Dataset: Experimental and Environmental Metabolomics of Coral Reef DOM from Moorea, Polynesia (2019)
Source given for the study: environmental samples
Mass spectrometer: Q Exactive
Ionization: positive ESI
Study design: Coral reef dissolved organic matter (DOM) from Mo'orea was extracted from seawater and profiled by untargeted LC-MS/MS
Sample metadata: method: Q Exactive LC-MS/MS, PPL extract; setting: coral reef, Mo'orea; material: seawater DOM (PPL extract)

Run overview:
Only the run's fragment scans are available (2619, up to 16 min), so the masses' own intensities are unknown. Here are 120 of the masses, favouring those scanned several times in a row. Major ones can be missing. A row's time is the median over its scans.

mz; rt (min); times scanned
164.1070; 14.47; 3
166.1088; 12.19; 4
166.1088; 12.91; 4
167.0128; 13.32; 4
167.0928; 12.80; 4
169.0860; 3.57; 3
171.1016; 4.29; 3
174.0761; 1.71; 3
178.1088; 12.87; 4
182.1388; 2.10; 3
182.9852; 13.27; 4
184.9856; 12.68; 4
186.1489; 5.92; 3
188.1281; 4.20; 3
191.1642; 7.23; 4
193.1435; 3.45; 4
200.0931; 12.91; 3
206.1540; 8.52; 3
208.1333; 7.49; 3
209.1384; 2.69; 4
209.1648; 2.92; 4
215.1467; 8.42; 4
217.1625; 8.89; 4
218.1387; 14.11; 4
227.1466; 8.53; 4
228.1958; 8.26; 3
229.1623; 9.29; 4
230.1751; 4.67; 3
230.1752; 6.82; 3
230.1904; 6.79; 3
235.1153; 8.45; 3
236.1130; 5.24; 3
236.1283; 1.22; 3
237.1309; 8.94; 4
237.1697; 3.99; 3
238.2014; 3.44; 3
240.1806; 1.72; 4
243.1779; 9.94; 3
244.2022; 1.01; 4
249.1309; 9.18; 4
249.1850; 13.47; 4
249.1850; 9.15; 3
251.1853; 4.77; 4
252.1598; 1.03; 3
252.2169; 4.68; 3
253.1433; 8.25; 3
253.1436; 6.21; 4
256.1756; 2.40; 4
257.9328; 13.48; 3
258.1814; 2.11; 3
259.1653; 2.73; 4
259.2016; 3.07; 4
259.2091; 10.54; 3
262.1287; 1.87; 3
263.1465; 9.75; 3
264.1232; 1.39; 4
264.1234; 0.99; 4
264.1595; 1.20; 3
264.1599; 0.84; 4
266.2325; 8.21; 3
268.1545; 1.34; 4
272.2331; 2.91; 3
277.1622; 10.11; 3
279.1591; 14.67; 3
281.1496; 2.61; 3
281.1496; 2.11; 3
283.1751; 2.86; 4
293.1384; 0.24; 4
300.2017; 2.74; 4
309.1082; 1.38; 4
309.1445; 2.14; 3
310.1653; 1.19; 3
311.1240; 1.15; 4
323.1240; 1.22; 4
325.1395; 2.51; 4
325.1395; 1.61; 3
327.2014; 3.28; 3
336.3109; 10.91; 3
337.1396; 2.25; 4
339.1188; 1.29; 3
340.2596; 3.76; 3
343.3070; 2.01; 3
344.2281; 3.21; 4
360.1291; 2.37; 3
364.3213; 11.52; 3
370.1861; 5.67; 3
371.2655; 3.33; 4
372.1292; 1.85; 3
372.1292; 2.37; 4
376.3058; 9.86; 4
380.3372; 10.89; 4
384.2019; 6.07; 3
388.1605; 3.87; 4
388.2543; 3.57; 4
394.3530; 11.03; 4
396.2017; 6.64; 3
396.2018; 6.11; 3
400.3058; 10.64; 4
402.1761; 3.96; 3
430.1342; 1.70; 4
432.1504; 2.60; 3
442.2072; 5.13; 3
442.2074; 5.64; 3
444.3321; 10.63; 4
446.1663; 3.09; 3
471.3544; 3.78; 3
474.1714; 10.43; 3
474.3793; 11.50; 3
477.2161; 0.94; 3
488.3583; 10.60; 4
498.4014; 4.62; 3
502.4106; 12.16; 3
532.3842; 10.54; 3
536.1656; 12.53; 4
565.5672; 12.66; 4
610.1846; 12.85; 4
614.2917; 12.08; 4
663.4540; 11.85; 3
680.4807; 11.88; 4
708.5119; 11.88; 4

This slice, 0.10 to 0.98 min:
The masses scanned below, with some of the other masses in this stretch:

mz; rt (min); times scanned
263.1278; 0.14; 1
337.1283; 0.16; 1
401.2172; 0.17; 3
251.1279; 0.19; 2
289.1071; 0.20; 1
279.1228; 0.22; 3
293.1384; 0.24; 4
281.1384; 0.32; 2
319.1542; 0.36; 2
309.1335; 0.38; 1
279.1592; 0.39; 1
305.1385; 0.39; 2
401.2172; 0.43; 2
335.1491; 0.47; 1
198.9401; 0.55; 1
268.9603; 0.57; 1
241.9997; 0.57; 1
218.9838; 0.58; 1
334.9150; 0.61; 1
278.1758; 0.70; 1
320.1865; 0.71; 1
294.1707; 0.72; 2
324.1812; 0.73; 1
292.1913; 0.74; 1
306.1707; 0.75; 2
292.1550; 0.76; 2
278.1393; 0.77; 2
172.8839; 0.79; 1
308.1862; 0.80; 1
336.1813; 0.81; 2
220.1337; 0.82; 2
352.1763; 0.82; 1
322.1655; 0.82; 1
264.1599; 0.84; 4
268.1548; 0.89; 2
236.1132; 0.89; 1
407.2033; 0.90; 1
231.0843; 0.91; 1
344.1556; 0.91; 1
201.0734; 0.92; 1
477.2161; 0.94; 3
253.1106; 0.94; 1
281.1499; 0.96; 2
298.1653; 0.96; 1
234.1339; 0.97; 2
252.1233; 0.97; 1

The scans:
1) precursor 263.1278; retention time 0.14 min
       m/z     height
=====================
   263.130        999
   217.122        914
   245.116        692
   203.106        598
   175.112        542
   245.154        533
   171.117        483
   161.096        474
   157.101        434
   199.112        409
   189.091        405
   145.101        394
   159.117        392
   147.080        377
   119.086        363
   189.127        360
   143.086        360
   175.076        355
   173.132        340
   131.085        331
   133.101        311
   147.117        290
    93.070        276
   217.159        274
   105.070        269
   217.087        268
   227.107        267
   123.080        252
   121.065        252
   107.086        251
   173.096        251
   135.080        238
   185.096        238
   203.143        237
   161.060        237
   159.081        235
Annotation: Level 3: C15H18O4 | [M+H]+ | CC1C(=O)OC2C3=C(CO)C(=O)C=CC3(C)CCC12 or isomer Alternative with the same formula: 9-(hydroxymethyl)-3,6-dimethyl-3,3a,4,5,9a,9b-hexahydroazuleno[4,5-b]furan-2,7-dione (CC1=C2C(=O)C=C(CO)C2C2OC(=O)C(C)C2CC1).
Peak assignments:
93.070 C7H9+
105.070 C8H9+
107.086 C8H11+
119.086 C9H11+
121.065 C8H9O+
131.085 C10H11+
133.101 C10H13+
135.080 C9H11O+
143.086 C11H11+
145.101 C11H13+
147.080 C10H11O+
147.117 C11H15+
157.101 C12H13+
159.081 C11H11O+
161.096 C11H13O+
171.117 C13H15+
173.096 C12H13O+
173.132 C13H17+
175.076 C11H11O2+
175.112 C12H15O+
185.096 C13H13O+
189.091 C12H13O2+
189.127 C13H17O+
199.112 C14H15O+
203.106 C13H15O2+
217.122 C14H17O2+
227.107 C15H15O2+
245.116 C15H17O3+
263.130 C15H19O4+ precursor

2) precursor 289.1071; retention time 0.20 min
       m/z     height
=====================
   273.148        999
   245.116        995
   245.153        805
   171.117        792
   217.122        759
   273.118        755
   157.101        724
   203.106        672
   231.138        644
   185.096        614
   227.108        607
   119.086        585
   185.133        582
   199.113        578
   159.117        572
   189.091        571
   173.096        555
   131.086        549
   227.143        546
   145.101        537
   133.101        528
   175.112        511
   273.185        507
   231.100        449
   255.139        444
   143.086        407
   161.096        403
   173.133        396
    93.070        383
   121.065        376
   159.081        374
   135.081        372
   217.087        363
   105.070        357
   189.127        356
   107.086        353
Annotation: Best ion formula, uncertain: C16H17O5+.
Peak assignments:
93.070 C7H9+
105.070 C8H9+
107.086 C8H11+
119.086 C9H11+
121.065 C8H9O+
131.086 C10H11+
133.101 C10H13+
135.081 C9H11O+
143.086 C11H11+
145.101 C11H13+
157.101 C12H13+
159.081 C11H11O+
159.117 C12H15+
161.096 C11H13O+
171.117 C13H15+
173.096 C12H13O+
173.133 C13H17+
175.112 C12H15O+
185.096 C13H13O+
189.091 C12H13O2+
189.127 C13H17O+
199.113 C14H15O+
203.106 C13H15O2+
217.087 C13H13O3+
217.122 C14H17O2+
245.116 C15H17O3+

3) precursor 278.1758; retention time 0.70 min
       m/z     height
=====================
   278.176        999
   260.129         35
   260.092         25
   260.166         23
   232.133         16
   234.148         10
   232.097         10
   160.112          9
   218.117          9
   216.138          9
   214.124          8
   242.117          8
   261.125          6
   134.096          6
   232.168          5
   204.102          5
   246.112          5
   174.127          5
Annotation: Best ion formula, uncertain: C16H24NO3+.

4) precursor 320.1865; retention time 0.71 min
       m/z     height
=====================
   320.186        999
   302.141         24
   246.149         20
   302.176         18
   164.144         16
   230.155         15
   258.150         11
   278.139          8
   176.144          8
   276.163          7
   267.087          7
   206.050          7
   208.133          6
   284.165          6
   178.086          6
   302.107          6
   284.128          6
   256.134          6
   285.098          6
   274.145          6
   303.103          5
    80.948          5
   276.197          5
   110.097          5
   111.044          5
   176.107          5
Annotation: Best ion formula, uncertain: C18H26NO4+.
Peak assignments:
110.097 C7H12N+
111.044 C6H7O2+
164.144 C11H18N+
176.107 C11H14NO+
176.144 C12H18N+
178.086 C10H12NO2+
208.133 C12H18NO2+
230.155 C15H20NO+
246.149 C15H20NO2+
258.150 C16H20NO2+
278.139 C15H20NO4+
284.165 C18H22NO2+
302.176 C18H24NO3+
320.186 C18H26NO4+ precursor

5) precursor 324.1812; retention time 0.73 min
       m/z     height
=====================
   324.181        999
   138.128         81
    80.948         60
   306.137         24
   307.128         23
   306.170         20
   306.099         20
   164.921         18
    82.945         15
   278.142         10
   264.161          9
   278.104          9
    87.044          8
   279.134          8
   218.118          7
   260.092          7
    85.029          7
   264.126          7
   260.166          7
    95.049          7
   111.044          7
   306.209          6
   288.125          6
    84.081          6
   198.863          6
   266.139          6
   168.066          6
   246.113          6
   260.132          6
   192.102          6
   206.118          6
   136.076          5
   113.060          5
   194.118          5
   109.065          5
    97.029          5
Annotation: Best ion formula, uncertain: C17H26NO5+. A better scan would help confirm this.

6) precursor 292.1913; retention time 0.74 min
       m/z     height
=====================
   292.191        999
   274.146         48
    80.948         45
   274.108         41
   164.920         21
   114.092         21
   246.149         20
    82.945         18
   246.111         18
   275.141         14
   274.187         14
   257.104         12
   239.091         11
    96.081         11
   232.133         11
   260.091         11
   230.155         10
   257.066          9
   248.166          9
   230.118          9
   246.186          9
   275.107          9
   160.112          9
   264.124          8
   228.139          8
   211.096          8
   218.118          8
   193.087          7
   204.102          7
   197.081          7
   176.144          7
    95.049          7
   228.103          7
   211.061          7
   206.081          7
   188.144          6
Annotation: Best ion formula, uncertain: C17H26NO3+. A better scan would help confirm this.

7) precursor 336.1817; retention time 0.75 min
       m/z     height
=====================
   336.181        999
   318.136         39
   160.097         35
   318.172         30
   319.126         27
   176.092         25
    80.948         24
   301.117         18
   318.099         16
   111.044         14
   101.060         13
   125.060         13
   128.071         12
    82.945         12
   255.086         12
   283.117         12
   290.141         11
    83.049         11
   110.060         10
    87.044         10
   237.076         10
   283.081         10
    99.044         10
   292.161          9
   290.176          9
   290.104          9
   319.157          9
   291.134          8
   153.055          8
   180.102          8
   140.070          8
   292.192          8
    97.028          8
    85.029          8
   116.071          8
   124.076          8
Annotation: C18H26NO5+; most likely C18H25NO5 as [M+H]+. No structure assigned. A better scan would help confirm this.
Peak assignments:
83.049 C5H7O+
85.029 C4H5O2+
87.044 C4H7O2+
97.028 C5H5O2+
99.044 C5H7O2+
101.060 C5H9O2+
110.060 C6H8NO+
111.044 C6H7O2+
116.071 C5H10NO2+
124.076 C7H10NO+
125.060 C7H9O2+
128.071 C6H10NO2+
140.070 C7H10NO2+
153.055 C8H9O3+
160.097 C7H14NO3+
176.092 C7H14NO4+
180.102 C10H14NO2+
237.076 C12H13O5+
290.176 C17H24NO3+
336.181 C18H26NO5+ precursor

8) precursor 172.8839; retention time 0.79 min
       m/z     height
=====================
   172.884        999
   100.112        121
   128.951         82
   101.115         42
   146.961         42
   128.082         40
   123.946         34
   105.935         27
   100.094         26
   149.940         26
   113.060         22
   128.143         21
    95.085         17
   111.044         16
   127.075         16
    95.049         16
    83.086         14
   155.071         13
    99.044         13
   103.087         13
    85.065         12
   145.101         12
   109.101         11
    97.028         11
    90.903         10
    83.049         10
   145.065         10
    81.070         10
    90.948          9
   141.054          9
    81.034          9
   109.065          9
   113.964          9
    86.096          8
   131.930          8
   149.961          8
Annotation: No annotation.

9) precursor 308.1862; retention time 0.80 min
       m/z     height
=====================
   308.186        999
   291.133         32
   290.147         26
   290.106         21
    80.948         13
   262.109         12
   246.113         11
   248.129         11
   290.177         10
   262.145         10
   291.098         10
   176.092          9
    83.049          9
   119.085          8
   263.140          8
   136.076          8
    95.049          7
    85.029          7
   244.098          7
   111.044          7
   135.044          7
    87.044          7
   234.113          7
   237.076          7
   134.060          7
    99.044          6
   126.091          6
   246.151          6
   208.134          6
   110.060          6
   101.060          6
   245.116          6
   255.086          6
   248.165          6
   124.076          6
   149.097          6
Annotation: Composition C17H26NO4+; not identified further. A better scan would help confirm this.

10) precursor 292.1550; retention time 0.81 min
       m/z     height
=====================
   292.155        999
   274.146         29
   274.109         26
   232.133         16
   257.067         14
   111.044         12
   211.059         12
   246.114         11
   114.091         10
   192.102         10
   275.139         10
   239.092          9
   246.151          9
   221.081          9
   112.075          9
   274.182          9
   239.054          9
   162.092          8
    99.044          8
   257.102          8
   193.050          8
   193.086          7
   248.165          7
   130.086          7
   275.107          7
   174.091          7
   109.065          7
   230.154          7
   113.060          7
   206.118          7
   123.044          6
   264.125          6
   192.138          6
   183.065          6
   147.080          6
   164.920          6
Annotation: Composition C16H22NO4+; not identified further. A better scan would help confirm this.
Peak assignments:
99.044 C5H7O2+
109.065 C7H9O+
111.044 C6H7O2+
112.075 C6H10NO+
113.060 C6H9O2+
114.091 C6H12NO+
123.044 C7H7O2+
130.086 C6H12NO2+
147.080 C10H11O+
162.092 C10H12NO+
174.091 C11H12NO+
183.065 C9H11O4+
192.102 C11H14NO2+
192.138 C12H18NO+
193.050 C10H9O4+
193.086 C11H13O3+
206.118 C12H16NO2+
221.081 C12H13O4+
230.154 C15H20NO+
232.133 C14H18NO2+
248.165 C15H22NO2+
292.155 C16H22NO4+ precursor

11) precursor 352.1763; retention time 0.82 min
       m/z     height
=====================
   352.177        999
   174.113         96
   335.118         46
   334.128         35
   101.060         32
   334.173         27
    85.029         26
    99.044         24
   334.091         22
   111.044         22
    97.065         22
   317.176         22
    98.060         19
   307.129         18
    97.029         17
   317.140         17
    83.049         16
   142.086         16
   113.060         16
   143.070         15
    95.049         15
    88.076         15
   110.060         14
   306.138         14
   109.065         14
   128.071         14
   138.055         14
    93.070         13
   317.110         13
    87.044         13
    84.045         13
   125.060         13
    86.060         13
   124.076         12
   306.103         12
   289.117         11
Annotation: Best ion formula, uncertain: C18H26NO6+. A better scan would help confirm this.
Peak assignments:
83.049 C5H7O+
84.045 C4H6NO+
85.029 C4H5O2+
86.060 C4H8NO+
87.044 C4H7O2+
88.076 C4H10NO+
93.070 C7H9+
95.049 C6H7O+
97.029 C5H5O2+
97.065 C6H9O+
98.060 C5H8NO+
99.044 C5H7O2+
101.060 C5H9O2+
109.065 C7H9O+
110.060 C6H8NO+
111.044 C6H7O2+
113.060 C6H9O2+
124.076 C7H10NO+
125.060 C7H9O2+
128.071 C6H10NO2+
138.055 C7H8NO2+
142.086 C7H12NO2+
143.070 C7H11O3+
174.113 C8H16NO3+
352.177 C18H26NO6+ precursor

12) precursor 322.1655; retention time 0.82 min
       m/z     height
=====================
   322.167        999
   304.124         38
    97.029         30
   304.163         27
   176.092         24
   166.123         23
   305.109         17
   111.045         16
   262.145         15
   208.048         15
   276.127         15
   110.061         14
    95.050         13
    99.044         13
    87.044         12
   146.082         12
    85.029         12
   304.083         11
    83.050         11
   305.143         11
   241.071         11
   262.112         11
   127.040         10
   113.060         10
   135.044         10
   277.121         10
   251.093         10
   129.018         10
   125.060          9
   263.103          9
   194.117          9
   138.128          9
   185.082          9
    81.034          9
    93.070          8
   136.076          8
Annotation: C17H24NO5+; most likely C17H23NO5 as [M+H]+. No structure assigned. A better scan would help confirm this.
Peak assignments:
81.034 C5H5O+
83.050 C5H7O+
85.029 C4H5O2+
87.044 C4H7O2+
93.070 C7H9+
95.050 C6H7O+
97.029 C5H5O2+
99.044 C5H7O2+
110.061 C6H8NO+
111.045 C6H7O2+
113.060 C6H9O2+
125.060 C7H9O2+
127.040 C6H7O3+
129.018 C5H5O4+
135.044 C8H7O2+
136.076 C8H10NO+
138.128 C9H16N+
146.082 C6H12NO3+
166.123 C10H16NO+
176.092 C7H14NO4+
185.082 C9H13O4+
194.117 C11H16NO2+
322.167 C17H24NO5+ precursor

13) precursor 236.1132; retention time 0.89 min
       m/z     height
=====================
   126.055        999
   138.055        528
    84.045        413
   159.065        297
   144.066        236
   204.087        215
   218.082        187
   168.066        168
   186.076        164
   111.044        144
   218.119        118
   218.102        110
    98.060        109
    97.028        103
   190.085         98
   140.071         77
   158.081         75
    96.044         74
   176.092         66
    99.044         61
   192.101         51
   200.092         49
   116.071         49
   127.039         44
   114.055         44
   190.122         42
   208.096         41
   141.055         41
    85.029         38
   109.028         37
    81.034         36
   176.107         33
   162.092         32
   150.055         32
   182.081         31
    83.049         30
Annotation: C9H18NO6+; most likely C9H17NO6 as [M+H]+. No structure assigned.
Peak assignments:
84.045 C4H6NO+
96.044 C5H6NO+
97.028 C5H5O2+
98.060 C5H8NO+
99.044 C5H7O2+
111.044 C6H7O2+
114.055 C5H8NO2+
116.071 C5H10NO2+
126.055 C6H8NO2+
127.039 C6H7O3+
138.055 C7H8NO2+
140.071 C7H10NO2+
141.055 C7H9O3+
144.066 C6H10NO3+
158.081 C7H12NO3+
159.065 C7H11O4+
168.066 C8H10NO3+
176.092 C7H14NO4+
186.076 C8H12NO4+
200.092 C9H14NO4+
204.087 C8H14NO5+
218.102 C9H16NO5+

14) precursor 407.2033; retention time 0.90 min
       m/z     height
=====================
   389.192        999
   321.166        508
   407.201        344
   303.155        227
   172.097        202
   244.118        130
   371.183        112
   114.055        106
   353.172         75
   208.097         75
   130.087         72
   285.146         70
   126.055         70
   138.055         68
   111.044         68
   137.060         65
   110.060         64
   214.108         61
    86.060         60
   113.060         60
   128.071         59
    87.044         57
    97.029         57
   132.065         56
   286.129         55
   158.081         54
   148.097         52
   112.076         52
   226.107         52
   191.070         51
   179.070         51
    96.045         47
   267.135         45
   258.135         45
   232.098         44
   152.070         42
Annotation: Neutral losses: H2O to 389.192, 2 H2O to 371.183. Low-mass fragments fit 172.097 C8H14NO3+, 158.081 C7H12NO3+, 148.097 C6H14NO3+, 138.055 C7H8NO2+, 137.060 C8H9O2+, 132.065 C5H10NO3+, 130.087 C6H12NO2+, 128.071 C6H10NO2+, 126.055 C6H8NO2+, 114.055 C5H8NO2+, 113.060 C6H9O2+, 112.076 C6H10NO+, 111.044 C6H7O2+, 110.060 C6H8NO+, 97.029 C5H5O2+, 87.044 C4H7O2+, 86.060 C4H8NO+. Ranked ion formulas (unconfirmed): C17H31N2O9+ 0.43; C18H35N2O4S2+ 0.35.

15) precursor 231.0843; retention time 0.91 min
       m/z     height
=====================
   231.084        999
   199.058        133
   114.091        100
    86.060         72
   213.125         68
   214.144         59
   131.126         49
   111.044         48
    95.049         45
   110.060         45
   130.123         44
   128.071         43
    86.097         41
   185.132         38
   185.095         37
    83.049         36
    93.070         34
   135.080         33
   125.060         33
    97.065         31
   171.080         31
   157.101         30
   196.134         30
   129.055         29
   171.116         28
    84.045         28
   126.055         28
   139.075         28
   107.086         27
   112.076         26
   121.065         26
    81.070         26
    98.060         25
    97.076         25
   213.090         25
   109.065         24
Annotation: Neutral losses: CH4O to 199.058. Low-mass fragments fit 171.116 C13H15+, 157.101 C12H13+, 128.071 C6H10NO2+, 126.055 C6H8NO2+, 125.060 C7H9O2+, 121.065 C8H9O+, 112.076 C6H10NO+, 110.060 C6H8NO+, 107.086 C8H11+, 98.060 C5H8NO+, 97.076 C5H9N2+, 95.049 C6H7O+, 93.070 C7H9+, 86.060 C4H8NO+, 84.045 C4H6NO+, 81.070 C6H9+.

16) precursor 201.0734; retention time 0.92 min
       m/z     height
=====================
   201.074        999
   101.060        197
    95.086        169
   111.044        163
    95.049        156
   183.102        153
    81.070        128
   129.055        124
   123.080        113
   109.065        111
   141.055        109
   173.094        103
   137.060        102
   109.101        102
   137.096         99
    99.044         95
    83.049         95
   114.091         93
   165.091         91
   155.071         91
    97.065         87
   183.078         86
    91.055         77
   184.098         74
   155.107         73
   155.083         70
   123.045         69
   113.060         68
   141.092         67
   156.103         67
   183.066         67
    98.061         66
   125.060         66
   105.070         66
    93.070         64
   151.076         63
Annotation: Best ion formula, uncertain: C7H14NaO5+.

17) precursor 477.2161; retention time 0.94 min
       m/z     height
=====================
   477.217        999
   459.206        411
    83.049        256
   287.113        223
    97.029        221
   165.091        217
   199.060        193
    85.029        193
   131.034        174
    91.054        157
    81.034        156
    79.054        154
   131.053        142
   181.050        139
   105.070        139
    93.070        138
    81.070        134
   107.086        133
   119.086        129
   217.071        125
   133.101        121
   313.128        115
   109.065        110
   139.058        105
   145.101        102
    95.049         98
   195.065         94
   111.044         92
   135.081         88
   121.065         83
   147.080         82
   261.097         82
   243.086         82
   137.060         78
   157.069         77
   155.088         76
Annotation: Neutral losses: H2O to 459.206. Low-mass fragments fit 165.091 C10H13O2+, 145.101 C11H13+, 137.060 C8H9O2+, 135.081 C9H11O+, 133.101 C10H13+, 131.034 C5H7O4+, 121.065 C8H9O+, 119.086 C9H11+, 111.044 C6H7O2+, 109.065 C7H9O+, 107.086 C8H11+, 105.070 C8H9+, 97.029 C5H5O2+, 95.049 C6H7O+, 93.070 C7H9+, 91.054 C7H7+, 85.029 C4H5O2+, 83.049 C5H7O+, 81.070 C6H9+, 81.034 C5H5O+, 79.054 C6H7+. Ranked ion formulas (unconfirmed): C22H37O9S+ 0.21.

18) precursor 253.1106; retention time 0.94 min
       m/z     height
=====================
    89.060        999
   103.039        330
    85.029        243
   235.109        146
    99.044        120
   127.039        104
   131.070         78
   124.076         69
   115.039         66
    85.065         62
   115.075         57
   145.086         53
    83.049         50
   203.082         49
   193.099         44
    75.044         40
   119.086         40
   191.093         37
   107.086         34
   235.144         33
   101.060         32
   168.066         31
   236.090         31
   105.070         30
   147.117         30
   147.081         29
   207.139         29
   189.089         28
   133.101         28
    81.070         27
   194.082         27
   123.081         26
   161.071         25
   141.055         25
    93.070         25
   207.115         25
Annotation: Low-mass fragments fit 145.086 C7H13O3+, 131.070 C6H11O3+, 124.076 C7H10NO+, 115.075 C6H11O2+, 103.039 C4H7O3+, 89.060 C4H9O2+, 85.065 C5H9O+. Ranked ion formulas (unconfirmed): C10H21O5S+ 0.20.

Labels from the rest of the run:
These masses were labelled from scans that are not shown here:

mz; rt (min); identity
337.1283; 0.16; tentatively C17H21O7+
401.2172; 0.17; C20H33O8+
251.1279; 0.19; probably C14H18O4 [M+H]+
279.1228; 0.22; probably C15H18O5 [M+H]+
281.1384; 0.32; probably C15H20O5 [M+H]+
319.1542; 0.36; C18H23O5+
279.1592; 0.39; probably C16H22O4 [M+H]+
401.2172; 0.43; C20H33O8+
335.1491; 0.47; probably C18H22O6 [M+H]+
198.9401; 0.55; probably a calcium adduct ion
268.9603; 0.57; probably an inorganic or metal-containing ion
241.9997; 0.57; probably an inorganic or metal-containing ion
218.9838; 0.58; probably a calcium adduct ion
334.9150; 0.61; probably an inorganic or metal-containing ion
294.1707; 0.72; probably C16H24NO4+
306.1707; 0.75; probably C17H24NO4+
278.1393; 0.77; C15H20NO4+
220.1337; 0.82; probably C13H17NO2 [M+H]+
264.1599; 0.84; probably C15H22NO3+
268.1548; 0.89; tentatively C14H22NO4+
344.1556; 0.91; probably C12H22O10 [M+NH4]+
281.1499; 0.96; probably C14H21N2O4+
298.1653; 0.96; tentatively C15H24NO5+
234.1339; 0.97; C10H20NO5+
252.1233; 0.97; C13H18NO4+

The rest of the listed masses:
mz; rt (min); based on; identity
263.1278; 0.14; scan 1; tentatively CC1C(=O)OC2C3=C(CO)C(=O)C=CC3(C)CCC12 or an isomer, C15H18O4 [M+H]+
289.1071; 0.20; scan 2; tentatively C16H17O5+
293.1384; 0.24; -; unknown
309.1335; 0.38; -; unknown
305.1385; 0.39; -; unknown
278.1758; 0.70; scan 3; tentatively C16H24NO3+
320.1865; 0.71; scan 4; tentatively C18H26NO4+
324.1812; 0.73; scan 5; tentatively C17H26NO5+
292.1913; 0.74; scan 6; tentatively C17H26NO3+
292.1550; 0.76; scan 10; probably C16H22NO4+
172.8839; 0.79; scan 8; unknown
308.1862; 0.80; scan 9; probably C17H26NO4+
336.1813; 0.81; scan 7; probably C18H25NO5 [M+H]+
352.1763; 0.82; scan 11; tentatively C18H26NO6+
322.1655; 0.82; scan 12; probably C17H23NO5 [M+H]+
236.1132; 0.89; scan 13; probably C9H17NO6 [M+H]+
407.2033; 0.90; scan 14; unknown
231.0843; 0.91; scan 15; unknown
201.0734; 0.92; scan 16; tentatively C7H14NaO5+
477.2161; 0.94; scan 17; unknown
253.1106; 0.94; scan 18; unknown